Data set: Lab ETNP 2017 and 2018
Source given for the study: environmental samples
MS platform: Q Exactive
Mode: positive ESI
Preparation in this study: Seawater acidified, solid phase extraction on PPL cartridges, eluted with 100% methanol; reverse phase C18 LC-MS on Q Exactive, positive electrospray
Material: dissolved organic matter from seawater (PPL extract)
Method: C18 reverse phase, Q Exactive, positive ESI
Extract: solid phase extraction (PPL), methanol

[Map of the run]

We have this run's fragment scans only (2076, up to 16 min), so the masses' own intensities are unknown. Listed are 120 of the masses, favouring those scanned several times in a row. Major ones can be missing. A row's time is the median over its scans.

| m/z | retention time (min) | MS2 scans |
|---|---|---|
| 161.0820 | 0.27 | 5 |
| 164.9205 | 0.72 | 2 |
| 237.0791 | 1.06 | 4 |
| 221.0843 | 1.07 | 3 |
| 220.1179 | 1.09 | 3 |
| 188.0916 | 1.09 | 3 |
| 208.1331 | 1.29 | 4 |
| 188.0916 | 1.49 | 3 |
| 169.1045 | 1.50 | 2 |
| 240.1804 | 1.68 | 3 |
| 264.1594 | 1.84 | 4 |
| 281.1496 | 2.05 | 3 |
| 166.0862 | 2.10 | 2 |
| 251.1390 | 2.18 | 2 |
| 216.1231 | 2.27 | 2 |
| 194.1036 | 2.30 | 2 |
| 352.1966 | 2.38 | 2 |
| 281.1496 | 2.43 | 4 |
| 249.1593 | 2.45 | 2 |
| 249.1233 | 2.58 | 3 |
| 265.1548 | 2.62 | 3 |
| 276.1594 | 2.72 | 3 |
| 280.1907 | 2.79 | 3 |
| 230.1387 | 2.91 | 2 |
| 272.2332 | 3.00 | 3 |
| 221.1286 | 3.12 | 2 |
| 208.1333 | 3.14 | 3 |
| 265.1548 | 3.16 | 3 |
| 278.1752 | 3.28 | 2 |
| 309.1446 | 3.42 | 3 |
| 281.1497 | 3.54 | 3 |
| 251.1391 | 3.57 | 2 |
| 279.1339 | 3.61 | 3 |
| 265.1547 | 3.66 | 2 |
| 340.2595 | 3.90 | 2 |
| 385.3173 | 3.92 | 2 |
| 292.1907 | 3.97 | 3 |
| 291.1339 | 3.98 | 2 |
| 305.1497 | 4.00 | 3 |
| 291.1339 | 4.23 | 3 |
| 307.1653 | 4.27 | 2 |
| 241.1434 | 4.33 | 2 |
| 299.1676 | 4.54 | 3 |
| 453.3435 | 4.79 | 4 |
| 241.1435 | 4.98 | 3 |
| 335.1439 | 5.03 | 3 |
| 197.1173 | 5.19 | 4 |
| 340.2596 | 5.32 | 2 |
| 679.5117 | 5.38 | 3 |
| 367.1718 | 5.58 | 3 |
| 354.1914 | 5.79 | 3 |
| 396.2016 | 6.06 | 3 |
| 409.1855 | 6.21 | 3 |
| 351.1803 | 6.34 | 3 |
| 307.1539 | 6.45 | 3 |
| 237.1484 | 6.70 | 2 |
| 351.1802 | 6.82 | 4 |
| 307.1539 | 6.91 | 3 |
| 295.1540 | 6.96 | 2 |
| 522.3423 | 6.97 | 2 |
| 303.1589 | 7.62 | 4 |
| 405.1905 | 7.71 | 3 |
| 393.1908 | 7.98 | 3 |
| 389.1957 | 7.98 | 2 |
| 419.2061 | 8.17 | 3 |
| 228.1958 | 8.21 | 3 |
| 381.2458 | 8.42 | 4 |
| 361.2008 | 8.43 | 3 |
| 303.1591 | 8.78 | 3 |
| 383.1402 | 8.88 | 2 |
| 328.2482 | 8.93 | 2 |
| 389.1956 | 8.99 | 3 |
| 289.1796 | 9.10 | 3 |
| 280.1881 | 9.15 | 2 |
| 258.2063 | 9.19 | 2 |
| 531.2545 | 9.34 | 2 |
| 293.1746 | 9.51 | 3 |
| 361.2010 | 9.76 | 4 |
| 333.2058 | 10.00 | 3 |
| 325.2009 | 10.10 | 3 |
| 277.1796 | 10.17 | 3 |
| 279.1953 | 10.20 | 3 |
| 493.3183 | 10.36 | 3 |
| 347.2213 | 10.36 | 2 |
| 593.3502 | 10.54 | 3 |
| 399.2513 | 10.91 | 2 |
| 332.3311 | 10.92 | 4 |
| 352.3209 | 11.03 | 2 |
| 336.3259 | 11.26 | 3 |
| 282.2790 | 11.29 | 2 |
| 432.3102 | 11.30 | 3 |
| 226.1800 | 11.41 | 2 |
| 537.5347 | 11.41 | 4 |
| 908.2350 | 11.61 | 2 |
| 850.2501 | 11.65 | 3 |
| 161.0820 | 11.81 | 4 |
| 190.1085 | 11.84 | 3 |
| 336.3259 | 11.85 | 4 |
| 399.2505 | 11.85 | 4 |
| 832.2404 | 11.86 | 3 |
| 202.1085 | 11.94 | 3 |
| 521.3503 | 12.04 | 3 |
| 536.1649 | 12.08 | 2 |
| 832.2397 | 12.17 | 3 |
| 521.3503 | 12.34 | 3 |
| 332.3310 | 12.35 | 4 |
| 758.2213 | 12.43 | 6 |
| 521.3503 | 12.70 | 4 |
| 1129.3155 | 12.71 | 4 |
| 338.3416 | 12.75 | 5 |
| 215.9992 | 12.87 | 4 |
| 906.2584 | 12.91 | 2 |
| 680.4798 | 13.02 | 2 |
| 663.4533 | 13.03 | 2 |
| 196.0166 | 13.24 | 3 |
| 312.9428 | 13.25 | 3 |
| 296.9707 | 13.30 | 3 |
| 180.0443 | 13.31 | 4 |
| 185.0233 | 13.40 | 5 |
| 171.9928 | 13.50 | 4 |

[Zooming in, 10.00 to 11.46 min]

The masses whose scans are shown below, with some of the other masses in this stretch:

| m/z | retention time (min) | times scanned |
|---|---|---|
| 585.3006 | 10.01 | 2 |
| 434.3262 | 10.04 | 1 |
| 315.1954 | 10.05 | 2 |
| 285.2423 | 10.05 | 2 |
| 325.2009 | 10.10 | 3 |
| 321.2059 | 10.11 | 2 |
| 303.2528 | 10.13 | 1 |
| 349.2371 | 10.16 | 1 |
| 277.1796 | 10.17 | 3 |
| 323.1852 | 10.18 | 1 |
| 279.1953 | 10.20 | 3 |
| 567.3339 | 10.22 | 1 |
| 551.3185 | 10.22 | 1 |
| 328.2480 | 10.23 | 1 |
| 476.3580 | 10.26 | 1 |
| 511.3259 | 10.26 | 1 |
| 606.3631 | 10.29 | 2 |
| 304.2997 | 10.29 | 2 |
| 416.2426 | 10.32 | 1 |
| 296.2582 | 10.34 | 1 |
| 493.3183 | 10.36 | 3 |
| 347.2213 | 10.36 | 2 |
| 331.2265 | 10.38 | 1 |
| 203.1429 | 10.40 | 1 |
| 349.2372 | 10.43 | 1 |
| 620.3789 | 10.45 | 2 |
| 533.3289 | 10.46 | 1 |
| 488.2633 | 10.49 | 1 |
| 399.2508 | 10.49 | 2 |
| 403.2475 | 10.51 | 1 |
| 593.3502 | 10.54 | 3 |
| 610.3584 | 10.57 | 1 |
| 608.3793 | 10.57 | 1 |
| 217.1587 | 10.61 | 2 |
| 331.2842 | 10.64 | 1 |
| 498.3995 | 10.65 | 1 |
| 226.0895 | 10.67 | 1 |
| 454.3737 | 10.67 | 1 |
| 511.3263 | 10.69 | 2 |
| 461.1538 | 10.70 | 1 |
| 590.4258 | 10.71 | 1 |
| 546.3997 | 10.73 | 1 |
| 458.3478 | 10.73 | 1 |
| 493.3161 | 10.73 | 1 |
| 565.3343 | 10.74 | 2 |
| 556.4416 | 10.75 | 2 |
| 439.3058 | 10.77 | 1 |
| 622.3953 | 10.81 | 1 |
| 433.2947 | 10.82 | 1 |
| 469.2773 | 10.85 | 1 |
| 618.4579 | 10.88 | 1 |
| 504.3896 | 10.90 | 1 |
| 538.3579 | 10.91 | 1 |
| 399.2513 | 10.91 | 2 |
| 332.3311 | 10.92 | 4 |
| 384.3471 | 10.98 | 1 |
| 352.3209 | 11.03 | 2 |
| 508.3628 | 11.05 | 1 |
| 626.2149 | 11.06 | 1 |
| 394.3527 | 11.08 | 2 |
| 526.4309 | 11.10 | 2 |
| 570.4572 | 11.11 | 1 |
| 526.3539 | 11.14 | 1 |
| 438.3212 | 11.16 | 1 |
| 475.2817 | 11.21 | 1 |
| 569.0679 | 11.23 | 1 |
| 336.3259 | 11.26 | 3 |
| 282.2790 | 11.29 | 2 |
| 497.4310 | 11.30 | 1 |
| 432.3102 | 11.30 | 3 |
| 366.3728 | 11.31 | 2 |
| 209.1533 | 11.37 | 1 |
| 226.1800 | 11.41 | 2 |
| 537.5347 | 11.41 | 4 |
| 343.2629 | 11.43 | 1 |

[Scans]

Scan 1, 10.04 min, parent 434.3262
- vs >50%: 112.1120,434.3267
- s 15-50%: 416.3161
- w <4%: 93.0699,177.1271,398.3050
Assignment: Ion formula C26H44NO4+; adduct and structure open. Estimated probability 1.00.
Assigned peaks: 112.1120: C7H14N+; 416.3161: C26H42NO3+; 434.3267: C26H44NO4+ (precursor)

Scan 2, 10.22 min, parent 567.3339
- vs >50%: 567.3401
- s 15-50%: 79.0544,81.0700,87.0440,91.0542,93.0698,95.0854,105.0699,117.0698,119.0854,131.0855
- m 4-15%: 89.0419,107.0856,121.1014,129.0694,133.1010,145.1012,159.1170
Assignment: Small ions: 159.1170 C12H15+, 145.1012 C11H13+, 133.1010 C10H13+, 131.0855 C10H11+, 119.0854 C9H11+, 117.0698 C9H9+, 107.0856 C8H11+, 105.0699 C8H9+, 95.0854 C7H11+, 93.0698 C7H9+, 91.0542 C7H7+, 87.0440 C4H7O2+, 81.0700 C6H9+, 79.0544 C6H7+. Often a marker: 91.0542 (benzyl or tropylium); isomers are possible. Tentative formulas, best first: C31H51O7S+ 0.40. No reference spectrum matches.

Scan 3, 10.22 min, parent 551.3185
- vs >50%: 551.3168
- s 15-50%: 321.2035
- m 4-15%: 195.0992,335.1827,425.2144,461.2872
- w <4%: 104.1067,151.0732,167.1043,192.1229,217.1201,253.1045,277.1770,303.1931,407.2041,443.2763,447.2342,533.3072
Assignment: Ion C28H48NaO9+, likely [M+Na]+ of C28H48O9; structure open. Estimated probability 0.98.
Assigned peaks: 151.0732: C7H12NaO2+; 167.1043: C8H16NaO2+; 195.0992: C9H16NaO3+; 217.1201: C12H18NaO2+; 253.1045: C11H18NaO5+; 277.1770: C15H26NaO3+; 303.1931: C17H28NaO3+; 321.2035: C17H30NaO4+; 335.1827: C17H28NaO5+; 407.2041: C20H32NaO7+; 425.2144: C20H34NaO8+; 443.2763: C25H40NaO5+; 447.2342: C23H36NaO7+; 461.2872: C25H42NaO6+; 533.3072: C28H46NaO8+; 551.3168: C28H48NaO9+ (precursor)

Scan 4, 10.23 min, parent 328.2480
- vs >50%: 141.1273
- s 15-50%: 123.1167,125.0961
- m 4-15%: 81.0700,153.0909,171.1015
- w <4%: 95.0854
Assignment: Ion formula C18H34NO4+; adduct and structure open. Estimated probability 1.00.
Assigned peaks: 81.0700: C6H9+; 123.1167: C9H15+; 125.0961: C8H13O+; 141.1273: C9H17O+; 153.0909: C9H13O2+; 171.1015: C9H15O3+

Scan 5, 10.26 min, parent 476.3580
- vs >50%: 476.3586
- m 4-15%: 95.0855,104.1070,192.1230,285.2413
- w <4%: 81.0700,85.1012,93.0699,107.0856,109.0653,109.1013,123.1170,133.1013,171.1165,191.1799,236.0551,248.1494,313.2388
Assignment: Ion formula probably C25H50NO7+. Estimated probability 0.61.
Assigned peaks: 81.0700: C6H9+; 85.1012: C6H13+; 93.0699: C7H9+; 95.0855: C7H11+; 104.1070: C5H14NO+; 107.0856: C8H11+; 109.0653: C7H9O+; 109.1013: C8H13+; 123.1170: C9H15+; 133.1013: C10H13+; 171.1165: C13H15+; 191.1799: C14H23+; 192.1230: C8H18NO4+; 248.1494: C11H22NO5+; 476.3586: C25H50NO7+ (precursor)
Ranked candidates for C25H49NO7 [M+H]+: CCCCCCCCCCCCCC(=O)OCC(O)COCC(OCC[N+](C)(C)C)C(=O)[O-] (in silico) (0.15); something else (0.85)

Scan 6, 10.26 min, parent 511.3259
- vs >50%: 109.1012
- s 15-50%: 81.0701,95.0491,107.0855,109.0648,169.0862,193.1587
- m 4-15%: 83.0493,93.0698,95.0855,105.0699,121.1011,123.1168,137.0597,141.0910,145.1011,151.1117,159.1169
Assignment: Ion C28H47O8+, likely [M+H]+ of C28H46O8; structure open. Estimated probability 0.93.
Assigned peaks: 81.0701: C6H9+; 83.0493: C5H7O+; 93.0698: C7H9+; 95.0491: C6H7O+; 95.0855: C7H11+; 105.0699: C8H9+; 107.0855: C8H11+; 109.0648: C7H9O+; 109.1012: C8H13+; 123.1168: C9H15+; 137.0597: C8H9O2+; 141.0910: C8H13O2+; 145.1011: C11H13+; 151.1117: C10H15O+; 159.1169: C12H15+; 169.0862: C9H13O3+; 193.1587: C13H21O+

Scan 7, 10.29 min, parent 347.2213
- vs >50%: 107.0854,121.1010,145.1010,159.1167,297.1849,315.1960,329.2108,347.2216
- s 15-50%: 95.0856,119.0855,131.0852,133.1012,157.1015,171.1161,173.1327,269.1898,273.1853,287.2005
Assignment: Ion formula C21H31O4+; adduct and structure open. Estimated probability 1.00.
Assigned peaks: 95.0856: C7H11+; 107.0854: C8H11+; 119.0855: C9H11+; 131.0852: C10H11+; 133.1012: C10H13+; 145.1010: C11H13+; 157.1015: C12H13+; 159.1167: C12H15+; 171.1161: C13H15+; 173.1327: C13H17+; 269.1898: C19H25O+; 273.1853: C18H25O2+; 287.2005: C19H27O2+; 297.1849: C20H25O2+; 315.1960: C20H27O3+; 329.2108: C21H29O3+; 347.2216: C21H31O4+ (precursor)

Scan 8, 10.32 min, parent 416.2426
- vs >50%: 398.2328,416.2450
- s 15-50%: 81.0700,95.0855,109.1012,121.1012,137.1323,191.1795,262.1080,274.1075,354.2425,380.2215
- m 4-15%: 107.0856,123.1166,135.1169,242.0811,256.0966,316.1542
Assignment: Ion formula C24H34NO5+; adduct and structure open. Estimated probability 0.99.
Assigned peaks: 81.0700: C6H9+; 95.0855: C7H11+; 107.0856: C8H11+; 109.1012: C8H13+; 123.1166: C9H15+; 135.1169: C10H15+; 137.1323: C10H17+; 191.1795: C14H23+; 242.0811: C14H12NO3+; 256.0966: C15H14NO3+; 262.1080: C14H16NO4+; 274.1075: C15H16NO4+; 316.1542: C18H22NO4+; 354.2425: C23H32NO2+; 380.2215: C24H30NO3+; 398.2328: C24H32NO4+; 416.2450: C24H34NO5+ (precursor)

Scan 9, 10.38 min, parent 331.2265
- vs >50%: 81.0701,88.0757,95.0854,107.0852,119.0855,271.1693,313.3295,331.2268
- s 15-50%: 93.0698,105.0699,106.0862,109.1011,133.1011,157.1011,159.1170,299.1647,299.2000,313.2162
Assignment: Ion formula C21H31O3+; adduct and structure open. Estimated probability 0.99.
Assigned peaks: 81.0701: C6H9+; 93.0698: C7H9+; 95.0854: C7H11+; 105.0699: C8H9+; 107.0852: C8H11+; 109.1011: C8H13+; 119.0855: C9H11+; 133.1011: C10H13+; 157.1011: C12H13+; 159.1170: C12H15+; 271.1693: C18H23O2+; 299.2000: C20H27O2+; 313.2162: C21H29O2+; 331.2268: C21H31O3+ (precursor)

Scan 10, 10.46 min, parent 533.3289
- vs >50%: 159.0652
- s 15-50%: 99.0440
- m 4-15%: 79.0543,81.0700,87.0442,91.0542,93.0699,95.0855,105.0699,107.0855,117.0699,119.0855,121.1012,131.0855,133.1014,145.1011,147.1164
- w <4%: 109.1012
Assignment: Small ions: 159.0652 C7H11O4+, 145.1011 C11H13+, 133.1014 C10H13+, 131.0855 C10H11+, 119.0855 C9H11+, 117.0699 C9H9+, 107.0855 C8H11+, 105.0699 C8H9+, 99.0440 C5H7O2+, 95.0855 C7H11+, 93.0699 C7H9+, 91.0542 C7H7+, 87.0442 C4H7O2+, 81.0700 C6H9+, 79.0543 C6H7+. No formula scored well. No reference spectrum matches.

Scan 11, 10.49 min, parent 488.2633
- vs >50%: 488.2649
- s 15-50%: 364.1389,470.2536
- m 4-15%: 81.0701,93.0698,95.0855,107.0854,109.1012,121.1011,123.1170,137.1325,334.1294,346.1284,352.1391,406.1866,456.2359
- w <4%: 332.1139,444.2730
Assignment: Ion formula C27H38NO7+; adduct and structure open. Estimated probability 0.99.
Assigned peaks: 81.0701: C6H9+; 93.0698: C7H9+; 95.0855: C7H11+; 107.0854: C8H11+; 109.1012: C8H13+; 123.1170: C9H15+; 137.1325: C10H17+; 332.1139: C17H18NO6+; 334.1294: C17H20NO6+; 346.1284: C18H20NO6+; 352.1391: C17H22NO7+; 364.1389: C18H22NO7+; 406.1866: C21H28NO7+; 470.2536: C27H36NO6+; 488.2649: C27H38NO7+ (precursor)

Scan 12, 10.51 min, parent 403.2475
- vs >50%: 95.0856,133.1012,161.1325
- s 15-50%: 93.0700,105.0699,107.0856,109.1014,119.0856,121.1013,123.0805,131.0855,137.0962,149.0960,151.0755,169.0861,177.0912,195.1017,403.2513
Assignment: Ion formula C24H35O5+; adduct and structure open. Estimated probability 1.00.
Assigned peaks: 93.0700: C7H9+; 95.0856: C7H11+; 105.0699: C8H9+; 107.0856: C8H11+; 109.1014: C8H13+; 119.0856: C9H11+; 123.0805: C8H11O+; 131.0855: C10H11+; 133.1012: C10H13+; 137.0962: C9H13O+; 149.0960: C10H13O+; 151.0755: C9H11O2+; 161.1325: C12H17+; 169.0861: C9H13O3+; 177.0912: C11H13O2+; 195.1017: C11H15O3+; 403.2513: C24H35O5+ (precursor)

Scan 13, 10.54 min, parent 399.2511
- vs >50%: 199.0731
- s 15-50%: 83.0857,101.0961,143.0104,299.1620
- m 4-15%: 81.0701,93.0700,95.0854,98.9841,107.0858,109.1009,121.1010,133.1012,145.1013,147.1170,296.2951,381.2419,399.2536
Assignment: [M+H]+ of C18H39O7P, probably Tri(butoxyethyl)phosphate, CCCCOCCOP(=O)(OCCOCCCC)OCCOCCCC. Estimated probability 0.86.
Assigned peaks: 81.0701: C6H9+; 83.0857: C6H11+; 93.0700: C7H9+; 95.0854: C7H11+; 98.9841: H4O4P+; 101.0961: C6H13O+ from *CCOCCCC; 107.0858: C8H11+; 109.1009: C8H13+; 133.1012: C10H13+; 143.0104: C2H8O5P+; 145.1013: C11H13+; 147.1170: C11H15+; 199.0731: C6H16O5P+; 299.1620: C12H28O6P+ from *OP(=O)(OCCOCCCC)OCCOCCCC; 399.2536: C18H40O7P+ (precursor)
Ranked candidates for C18H39O7P [M+H]+: Tri(butoxyethyl)phosphate, CCCCOCCOP(=O)(OCCOCCCC)OCCOCCCC (0.86); something else (0.14)

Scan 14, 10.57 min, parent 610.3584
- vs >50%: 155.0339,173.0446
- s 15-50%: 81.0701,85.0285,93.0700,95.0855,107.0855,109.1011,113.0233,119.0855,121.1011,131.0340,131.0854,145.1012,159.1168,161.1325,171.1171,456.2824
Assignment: Ion C32H52NO10+, likely [M+NH4]+ of C32H48O10; structure open. Estimated probability 0.98.
Assigned peaks: 81.0701: C6H9+; 85.0285: C4H5O2+; 93.0700: C7H9+; 95.0855: C7H11+; 107.0855: C8H11+; 109.1011: C8H13+; 113.0233: C5H5O3+; 119.0855: C9H11+; 131.0340: C5H7O4+; 131.0854: C10H11+; 145.1012: C11H13+; 155.0339: C7H7O4+; 159.1168: C12H15+; 161.1325: C12H17+; 171.1171: C13H15+; 173.0446: C7H9O5+

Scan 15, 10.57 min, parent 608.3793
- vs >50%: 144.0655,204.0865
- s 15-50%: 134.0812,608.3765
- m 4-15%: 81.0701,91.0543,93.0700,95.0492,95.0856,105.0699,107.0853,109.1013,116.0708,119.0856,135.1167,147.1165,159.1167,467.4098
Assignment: Tentative formulas, best first: C33H54NO9+ 0.80. If C33H54NO9+: fragments: 204.0865 C8H14NO5+, 159.1167 C12H15+, 147.1165 C11H15+, 135.1167 C10H15+, 119.0856 C9H11+, 109.1013 C8H13+, 107.0853 C8H11+, 105.0699 C8H9+, 95.0856 C7H11+, 95.0492 C6H7O+, 93.0700 C7H9+, 91.0543 C7H7+, 81.0701 C6H9+. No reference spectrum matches.

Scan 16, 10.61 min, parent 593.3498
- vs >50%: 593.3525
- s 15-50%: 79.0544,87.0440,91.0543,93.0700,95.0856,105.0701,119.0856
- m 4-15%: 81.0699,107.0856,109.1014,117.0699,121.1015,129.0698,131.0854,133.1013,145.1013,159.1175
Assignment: Small ions: 145.1013 C11H13+, 133.1013 C10H13+, 131.0854 C10H11+, 129.0698 C10H9+, 119.0856 C9H11+, 117.0699 C9H9+, 109.1014 C8H13+, 107.0856 C8H11+, 105.0701 C8H9+, 95.0856 C7H11+, 93.0700 C7H9+, 91.0543 C7H7+, 87.0440 C4H7O2+, 81.0699 C6H9+, 79.0544 C6H7+. Often a marker: 91.0543 (benzyl or tropylium); isomers are possible. No formula scored well. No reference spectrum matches.

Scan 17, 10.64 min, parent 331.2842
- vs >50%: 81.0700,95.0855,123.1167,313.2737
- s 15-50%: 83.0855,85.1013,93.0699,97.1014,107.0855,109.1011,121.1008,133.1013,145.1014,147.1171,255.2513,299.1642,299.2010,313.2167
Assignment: Ion C19H39O4+, likely [M+H]+ of C19H38O4; structure open. Estimated probability 1.00.
Assigned peaks: 81.0700: C6H9+; 83.0855: C6H11+; 85.1013: C6H13+; 93.0699: C7H9+; 95.0855: C7H11+; 97.1014: C7H13+; 107.0855: C8H11+; 109.1011: C8H13+; 123.1167: C9H15+; 133.1013: C10H13+; 145.1014: C11H13+; 147.1171: C11H15+; 313.2737: C19H37O3+

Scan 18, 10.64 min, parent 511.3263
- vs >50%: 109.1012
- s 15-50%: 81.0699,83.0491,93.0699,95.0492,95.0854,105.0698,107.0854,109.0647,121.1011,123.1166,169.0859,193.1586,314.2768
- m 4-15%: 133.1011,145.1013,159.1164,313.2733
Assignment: Ion C28H47O8+, likely [M+H]+ of C28H46O8; structure open. Estimated probability 0.91.
Assigned peaks: 81.0699: C6H9+; 83.0491: C5H7O+; 93.0699: C7H9+; 95.0492: C6H7O+; 95.0854: C7H11+; 105.0698: C8H9+; 107.0854: C8H11+; 109.0647: C7H9O+; 109.1012: C8H13+; 123.1166: C9H15+; 133.1011: C10H13+; 145.1013: C11H13+; 159.1164: C12H15+; 169.0859: C9H13O3+; 193.1586: C13H21O+; 313.2733: C19H37O3+

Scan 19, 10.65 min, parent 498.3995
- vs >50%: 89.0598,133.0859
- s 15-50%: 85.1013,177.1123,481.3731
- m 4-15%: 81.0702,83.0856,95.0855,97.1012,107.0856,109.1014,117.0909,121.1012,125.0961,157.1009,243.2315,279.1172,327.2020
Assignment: Ion C25H56NO8+, likely [M+NH4]+ of C25H52O8; structure open. Estimated probability 0.96.
Assigned peaks: 81.0702: C6H9+; 83.0856: C6H11+; 85.1013: C6H13+; 89.0598: C4H9O2+; 95.0855: C7H11+; 97.1012: C7H13+; 107.0856: C8H11+; 109.1014: C8H13+; 117.0909: C6H13O2+; 125.0961: C8H13O+; 133.0859: C6H13O3+; 157.1009: C12H13+; 177.1123: C8H17O4+; 243.2315: C15H31O2+; 327.2020: C14H31O8+; 481.3731: C25H53O8+
Ranked candidates for C25H52O8 [M+NH4]+: CCCCCCCCCCCOCCOCCOCCOCCOCCOCCOCCO (0.37); something else (0.63)

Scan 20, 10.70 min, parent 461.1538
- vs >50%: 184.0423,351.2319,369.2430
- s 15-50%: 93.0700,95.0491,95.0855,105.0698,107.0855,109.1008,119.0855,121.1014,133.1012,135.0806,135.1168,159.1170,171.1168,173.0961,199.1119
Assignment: Small ions: 171.1168 C13H15+, 159.1170 C12H15+, 135.1168 C10H15+, 135.0806 C9H11O+, 133.1012 C10H13+, 119.0855 C9H11+, 109.1008 C8H13+, 107.0855 C8H11+, 105.0698 C8H9+, 95.0855 C7H11+, 95.0491 C6H7O+, 93.0700 C7H9+. No formula scored well. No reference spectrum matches.

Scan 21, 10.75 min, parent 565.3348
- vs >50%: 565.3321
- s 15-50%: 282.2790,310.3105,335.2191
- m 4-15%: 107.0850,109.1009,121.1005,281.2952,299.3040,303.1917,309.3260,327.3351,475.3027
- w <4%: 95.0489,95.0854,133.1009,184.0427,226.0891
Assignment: Ion C29H50NaO9+, likely [M+Na]+ of C29H50O9; structure open.

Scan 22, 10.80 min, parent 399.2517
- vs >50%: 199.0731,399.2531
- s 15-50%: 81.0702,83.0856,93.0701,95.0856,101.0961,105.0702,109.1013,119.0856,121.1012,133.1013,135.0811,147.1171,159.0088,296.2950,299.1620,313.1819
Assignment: Small ions: 147.1171 C11H15+, 133.1013 C10H13+, 119.0856 C9H11+, 109.1013 C8H13+, 105.0702 C8H9+, 101.0961 C6H13O+, 95.0856 C7H11+, 93.0701 C7H9+, 83.0856 C6H11+, 81.0702 C6H9+. No formula scored well. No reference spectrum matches.

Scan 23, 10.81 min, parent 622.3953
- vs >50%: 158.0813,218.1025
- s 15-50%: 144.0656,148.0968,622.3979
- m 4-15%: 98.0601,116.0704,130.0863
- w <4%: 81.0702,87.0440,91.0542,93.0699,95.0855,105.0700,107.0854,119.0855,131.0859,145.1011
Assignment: Ion formula probably C34H56NO9+. This ion alone may not settle the call. Estimated probability 0.83.
Assigned peaks: 98.0601: C5H8NO+; 116.0704: C5H10NO2+; 130.0863: C6H12NO2+; 144.0656: C6H10NO3+; 148.0968: C6H14NO3+; 158.0813: C7H12NO3+; 218.1025: C9H16NO5+; 622.3979: C34H56NO9+ (precursor)

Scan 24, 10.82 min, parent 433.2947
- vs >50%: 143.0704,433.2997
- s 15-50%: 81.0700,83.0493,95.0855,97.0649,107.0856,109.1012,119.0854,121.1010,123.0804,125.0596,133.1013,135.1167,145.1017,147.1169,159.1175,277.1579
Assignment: Tentative formulas, best first: C26H41O5+ 0.76. If C26H41O5+: fragment formulas: 159.1175 C12H15+, 147.1169 C11H15+, 145.1017 C11H13+, 143.0704 C7H11O3+, 135.1167 C10H15+, 133.1013 C10H13+, 125.0596 C7H9O2+, 123.0804 C8H11O+, 119.0854 C9H11+, 109.1012 C8H13+, 107.0856 C8H11+, 97.0649 C6H9O+, 95.0855 C7H11+, 83.0493 C5H7O+, 81.0700 C6H9+. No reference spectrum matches. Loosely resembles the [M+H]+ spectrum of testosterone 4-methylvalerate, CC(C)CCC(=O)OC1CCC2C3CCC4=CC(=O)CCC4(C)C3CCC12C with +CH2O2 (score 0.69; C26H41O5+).

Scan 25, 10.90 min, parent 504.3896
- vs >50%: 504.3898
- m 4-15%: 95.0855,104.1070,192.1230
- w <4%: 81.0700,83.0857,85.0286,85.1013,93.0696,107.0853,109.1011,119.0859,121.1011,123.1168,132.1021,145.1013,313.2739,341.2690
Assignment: Ion formula probably C27H54NO7+. This ion alone may not settle the call. Estimated probability 0.84.
Assigned peaks: 81.0700: C6H9+; 83.0857: C6H11+; 85.0286: C4H5O2+; 85.1013: C6H13+; 93.0696: C7H9+; 95.0855: C7H11+; 104.1070: C5H14NO+; 107.0853: C8H11+; 109.1011: C8H13+; 119.0859: C9H11+; 123.1168: C9H15+; 132.1021: C6H14NO2+; 145.1013: C11H13+; 192.1230: C8H18NO4+; 313.2739: C19H37O3+; 341.2690: C20H37O4+; 504.3898: C27H54NO7+ (precursor)

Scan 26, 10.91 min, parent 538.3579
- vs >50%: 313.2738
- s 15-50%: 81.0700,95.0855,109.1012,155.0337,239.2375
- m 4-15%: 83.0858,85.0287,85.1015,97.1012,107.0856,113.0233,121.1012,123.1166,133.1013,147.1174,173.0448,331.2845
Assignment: Tentative formulas, best first: C26H52NO10+ 0.74. The first would be C26H48O10 as [M+NH4]+. If C26H52NO10+: fragments: 331.2845 C19H39O4+, 313.2738 C19H37O3+, 239.2375 C16H31O+, 173.0448 C7H9O5+, 155.0337 C7H7O4+, 147.1174 C11H15+, 133.1013 C10H13+, 123.1166 C9H15+, 113.0233 C5H5O3+, 109.1012 C8H13+, 107.0856 C8H11+, 97.1012 C7H13+, 95.0855 C7H11+, 85.1015 C6H13+, 85.0287 C4H5O2+, 83.0858 C6H11+, 81.0700 C6H9+. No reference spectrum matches.

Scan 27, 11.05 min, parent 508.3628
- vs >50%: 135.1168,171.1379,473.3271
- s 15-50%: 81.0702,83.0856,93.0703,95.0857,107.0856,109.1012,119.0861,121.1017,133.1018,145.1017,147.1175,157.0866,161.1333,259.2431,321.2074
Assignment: Ion formula probably C29H50NO6+. Estimated probability 0.80.
Assigned peaks: 81.0702: C6H9+; 83.0856: C6H11+; 93.0703: C7H9+; 95.0857: C7H11+; 107.0856: C8H11+; 109.1012: C8H13+; 119.0861: C9H11+; 133.1018: C10H13+; 135.1168: C10H15+; 145.1017: C11H13+; 147.1175: C11H15+; 157.0866: C8H13O3+; 161.1333: C12H17+; 171.1379: C10H19O2+; 473.3271: C29H45O5+

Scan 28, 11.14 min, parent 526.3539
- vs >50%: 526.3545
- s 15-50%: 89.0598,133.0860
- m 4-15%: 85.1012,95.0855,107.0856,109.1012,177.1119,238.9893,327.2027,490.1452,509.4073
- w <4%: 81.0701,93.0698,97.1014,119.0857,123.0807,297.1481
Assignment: Small ions: 133.0860 C6H13O3+, 123.0807 C8H11O+, 119.0857 C9H11+, 109.1012 C8H13+, 107.0856 C8H11+, 97.1014 C7H13+, 95.0855 C7H11+, 93.0698 C7H9+, 89.0598 C4H9O2+, 85.1012 C6H13+, 81.0701 C6H9+. Often a marker: 133.0860 (polyethylene glycol unit), 89.0598 (polyethylene glycol unit); isomers are possible. No formula scored well. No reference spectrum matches.

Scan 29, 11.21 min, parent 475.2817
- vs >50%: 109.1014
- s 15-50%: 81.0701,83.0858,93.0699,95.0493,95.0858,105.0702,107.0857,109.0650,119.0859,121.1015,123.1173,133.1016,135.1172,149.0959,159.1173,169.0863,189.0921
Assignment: Ion formula probably C29H40NaO4+. This ion alone may not settle the call. Estimated probability 0.90.
Assigned peaks: 81.0701: C6H9+; 83.0858: C6H11+; 93.0699: C7H9+; 95.0493: C6H7O+; 95.0858: C7H11+; 105.0702: C8H9+; 107.0857: C8H11+; 109.0650: C7H9O+; 109.1014: C8H13+; 119.0859: C9H11+; 123.1173: C9H15+; 133.1016: C10H13+; 135.1172: C10H15+; 149.0959: C10H13O+; 159.1173: C12H15+; 169.0863: C9H13O3+

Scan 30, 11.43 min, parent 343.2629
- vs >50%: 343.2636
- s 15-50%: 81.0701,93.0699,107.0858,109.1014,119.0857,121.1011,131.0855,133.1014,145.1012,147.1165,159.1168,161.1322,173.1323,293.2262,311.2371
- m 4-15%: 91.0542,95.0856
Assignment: Tentatively the lipid FA 22:6 methyl ester (C23H34O2, [M+H]+). Estimated probability 0.54.
Assigned peaks: 81.0701: C6H9+; 91.0542: C7H7+; 93.0699: C7H9+; 95.0856: C7H11+; 107.0858: C8H11+; 109.1014: C8H13+; 119.0857: C9H11+; 131.0855: C10H11+; 133.1014: C10H13+; 145.1012: C11H13+; 147.1165: C11H15+; 159.1168: C12H15+; 161.1322: C12H17+; 173.1323: C13H17+; 293.2262: C22H29+; 311.2371: C22H31O+; 343.2636: C23H35O2+ (precursor)

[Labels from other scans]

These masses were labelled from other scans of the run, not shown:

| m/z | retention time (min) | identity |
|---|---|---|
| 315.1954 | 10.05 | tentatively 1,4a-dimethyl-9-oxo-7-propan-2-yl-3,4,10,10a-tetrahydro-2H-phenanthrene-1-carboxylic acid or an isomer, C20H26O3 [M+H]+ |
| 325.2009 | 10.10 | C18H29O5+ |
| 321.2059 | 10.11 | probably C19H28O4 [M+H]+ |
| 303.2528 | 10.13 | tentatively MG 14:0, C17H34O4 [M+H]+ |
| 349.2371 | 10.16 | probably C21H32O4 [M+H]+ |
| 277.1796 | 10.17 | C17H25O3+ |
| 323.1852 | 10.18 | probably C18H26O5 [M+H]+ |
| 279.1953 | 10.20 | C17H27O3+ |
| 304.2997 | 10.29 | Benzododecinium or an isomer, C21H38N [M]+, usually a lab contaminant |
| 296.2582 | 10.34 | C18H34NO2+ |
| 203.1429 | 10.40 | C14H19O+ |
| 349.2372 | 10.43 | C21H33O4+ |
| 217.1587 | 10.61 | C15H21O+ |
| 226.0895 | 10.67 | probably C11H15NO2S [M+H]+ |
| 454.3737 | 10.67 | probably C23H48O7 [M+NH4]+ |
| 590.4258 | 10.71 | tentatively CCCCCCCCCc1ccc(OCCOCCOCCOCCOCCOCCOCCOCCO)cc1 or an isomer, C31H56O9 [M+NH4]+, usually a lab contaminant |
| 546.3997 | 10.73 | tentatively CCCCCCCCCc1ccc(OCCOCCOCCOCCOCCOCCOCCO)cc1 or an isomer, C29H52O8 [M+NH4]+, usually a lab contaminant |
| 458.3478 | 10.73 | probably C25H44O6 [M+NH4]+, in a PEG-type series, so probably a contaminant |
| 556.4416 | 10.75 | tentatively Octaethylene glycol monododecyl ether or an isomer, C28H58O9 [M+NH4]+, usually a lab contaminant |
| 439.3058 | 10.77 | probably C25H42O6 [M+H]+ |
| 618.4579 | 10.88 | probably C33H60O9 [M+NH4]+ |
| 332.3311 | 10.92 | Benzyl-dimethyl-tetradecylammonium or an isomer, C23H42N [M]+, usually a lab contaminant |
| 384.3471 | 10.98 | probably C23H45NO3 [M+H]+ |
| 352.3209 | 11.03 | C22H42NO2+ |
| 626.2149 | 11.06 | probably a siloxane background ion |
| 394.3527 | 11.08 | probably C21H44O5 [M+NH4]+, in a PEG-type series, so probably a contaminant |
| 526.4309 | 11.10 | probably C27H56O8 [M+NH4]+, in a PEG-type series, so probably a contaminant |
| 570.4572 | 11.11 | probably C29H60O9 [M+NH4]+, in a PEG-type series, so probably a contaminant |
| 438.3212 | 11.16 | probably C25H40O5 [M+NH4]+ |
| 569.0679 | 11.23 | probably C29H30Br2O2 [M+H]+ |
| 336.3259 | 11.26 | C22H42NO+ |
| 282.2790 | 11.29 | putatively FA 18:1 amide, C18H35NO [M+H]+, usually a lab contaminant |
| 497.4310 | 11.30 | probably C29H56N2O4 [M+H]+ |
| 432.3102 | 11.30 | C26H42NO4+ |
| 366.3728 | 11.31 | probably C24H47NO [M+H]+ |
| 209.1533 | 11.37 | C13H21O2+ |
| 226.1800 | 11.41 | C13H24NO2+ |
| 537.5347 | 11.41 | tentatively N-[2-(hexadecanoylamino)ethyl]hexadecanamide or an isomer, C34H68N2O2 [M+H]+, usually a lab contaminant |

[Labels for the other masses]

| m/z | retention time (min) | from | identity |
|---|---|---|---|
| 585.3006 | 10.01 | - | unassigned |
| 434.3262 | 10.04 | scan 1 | C26H44NO4+ |
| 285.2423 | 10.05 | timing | probably [M+H-H2O]+ of the molecule that gives 303.2528 (tentatively MG 14:0) |
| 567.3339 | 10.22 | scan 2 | unassigned |
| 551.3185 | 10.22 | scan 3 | probably C28H48O9 [M+Na]+ |
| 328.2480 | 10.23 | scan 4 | C18H34NO4+ |
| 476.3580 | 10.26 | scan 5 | tentatively C25H50NO7+ |
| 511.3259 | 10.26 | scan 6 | probably C28H46O8 [M+H]+ |
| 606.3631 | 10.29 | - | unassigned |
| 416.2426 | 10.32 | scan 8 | C24H34NO5+ |
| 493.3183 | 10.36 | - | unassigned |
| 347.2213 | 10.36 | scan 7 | C21H31O4+ |
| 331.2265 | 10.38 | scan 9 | C21H31O3+ |
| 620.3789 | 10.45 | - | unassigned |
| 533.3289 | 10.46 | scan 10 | unassigned |
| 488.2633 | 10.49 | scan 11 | C27H38NO7+ |
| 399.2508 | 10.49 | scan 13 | likely Tri(butoxyethyl)phosphate, C18H39O7P [M+H]+, usually a lab contaminant |
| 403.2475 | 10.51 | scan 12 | C24H35O5+ |
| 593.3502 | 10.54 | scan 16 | unassigned |
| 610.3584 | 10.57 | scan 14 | probably C32H48O10 [M+NH4]+ |
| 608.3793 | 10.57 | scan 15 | unassigned |
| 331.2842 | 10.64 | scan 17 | probably C19H38O4 [M+H]+ |
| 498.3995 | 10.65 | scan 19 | probably C25H52O8 [M+NH4]+ |
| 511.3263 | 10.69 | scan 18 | probably C28H46O8 [M+H]+ |
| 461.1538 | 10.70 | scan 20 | unassigned |
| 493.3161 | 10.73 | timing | probably [M+H-H2O]+ of the molecule that gives 511.3263 (C28H46O8) |
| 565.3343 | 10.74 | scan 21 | probably C29H50O9 [M+Na]+ |
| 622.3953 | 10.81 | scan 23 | tentatively C34H56NO9+ |
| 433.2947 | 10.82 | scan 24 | unassigned |
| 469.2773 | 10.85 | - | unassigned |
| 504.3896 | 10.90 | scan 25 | tentatively C27H54NO7+ |
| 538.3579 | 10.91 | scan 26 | unassigned |
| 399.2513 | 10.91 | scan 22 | unassigned |
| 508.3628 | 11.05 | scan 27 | tentatively C29H50NO6+ |
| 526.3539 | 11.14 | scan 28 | unassigned |
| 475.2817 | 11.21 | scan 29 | tentatively C29H40NaO4+ |
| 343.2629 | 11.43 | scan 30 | tentatively FA 22:6 methyl ester, C23H34O2 [M+H]+ |

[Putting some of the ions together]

- At 10.13 min, 2 masses probably come from one molecule, tentatively MG 14:0 (C17H34O4): 303.2528 [M+H]+ and 285.2423 [M+H-H2O]+.
- At 10.69 min, 2 masses probably come from one molecule, C28H46O8: 511.3263 [M+H]+ and 493.3161 [M+H-H2O]+.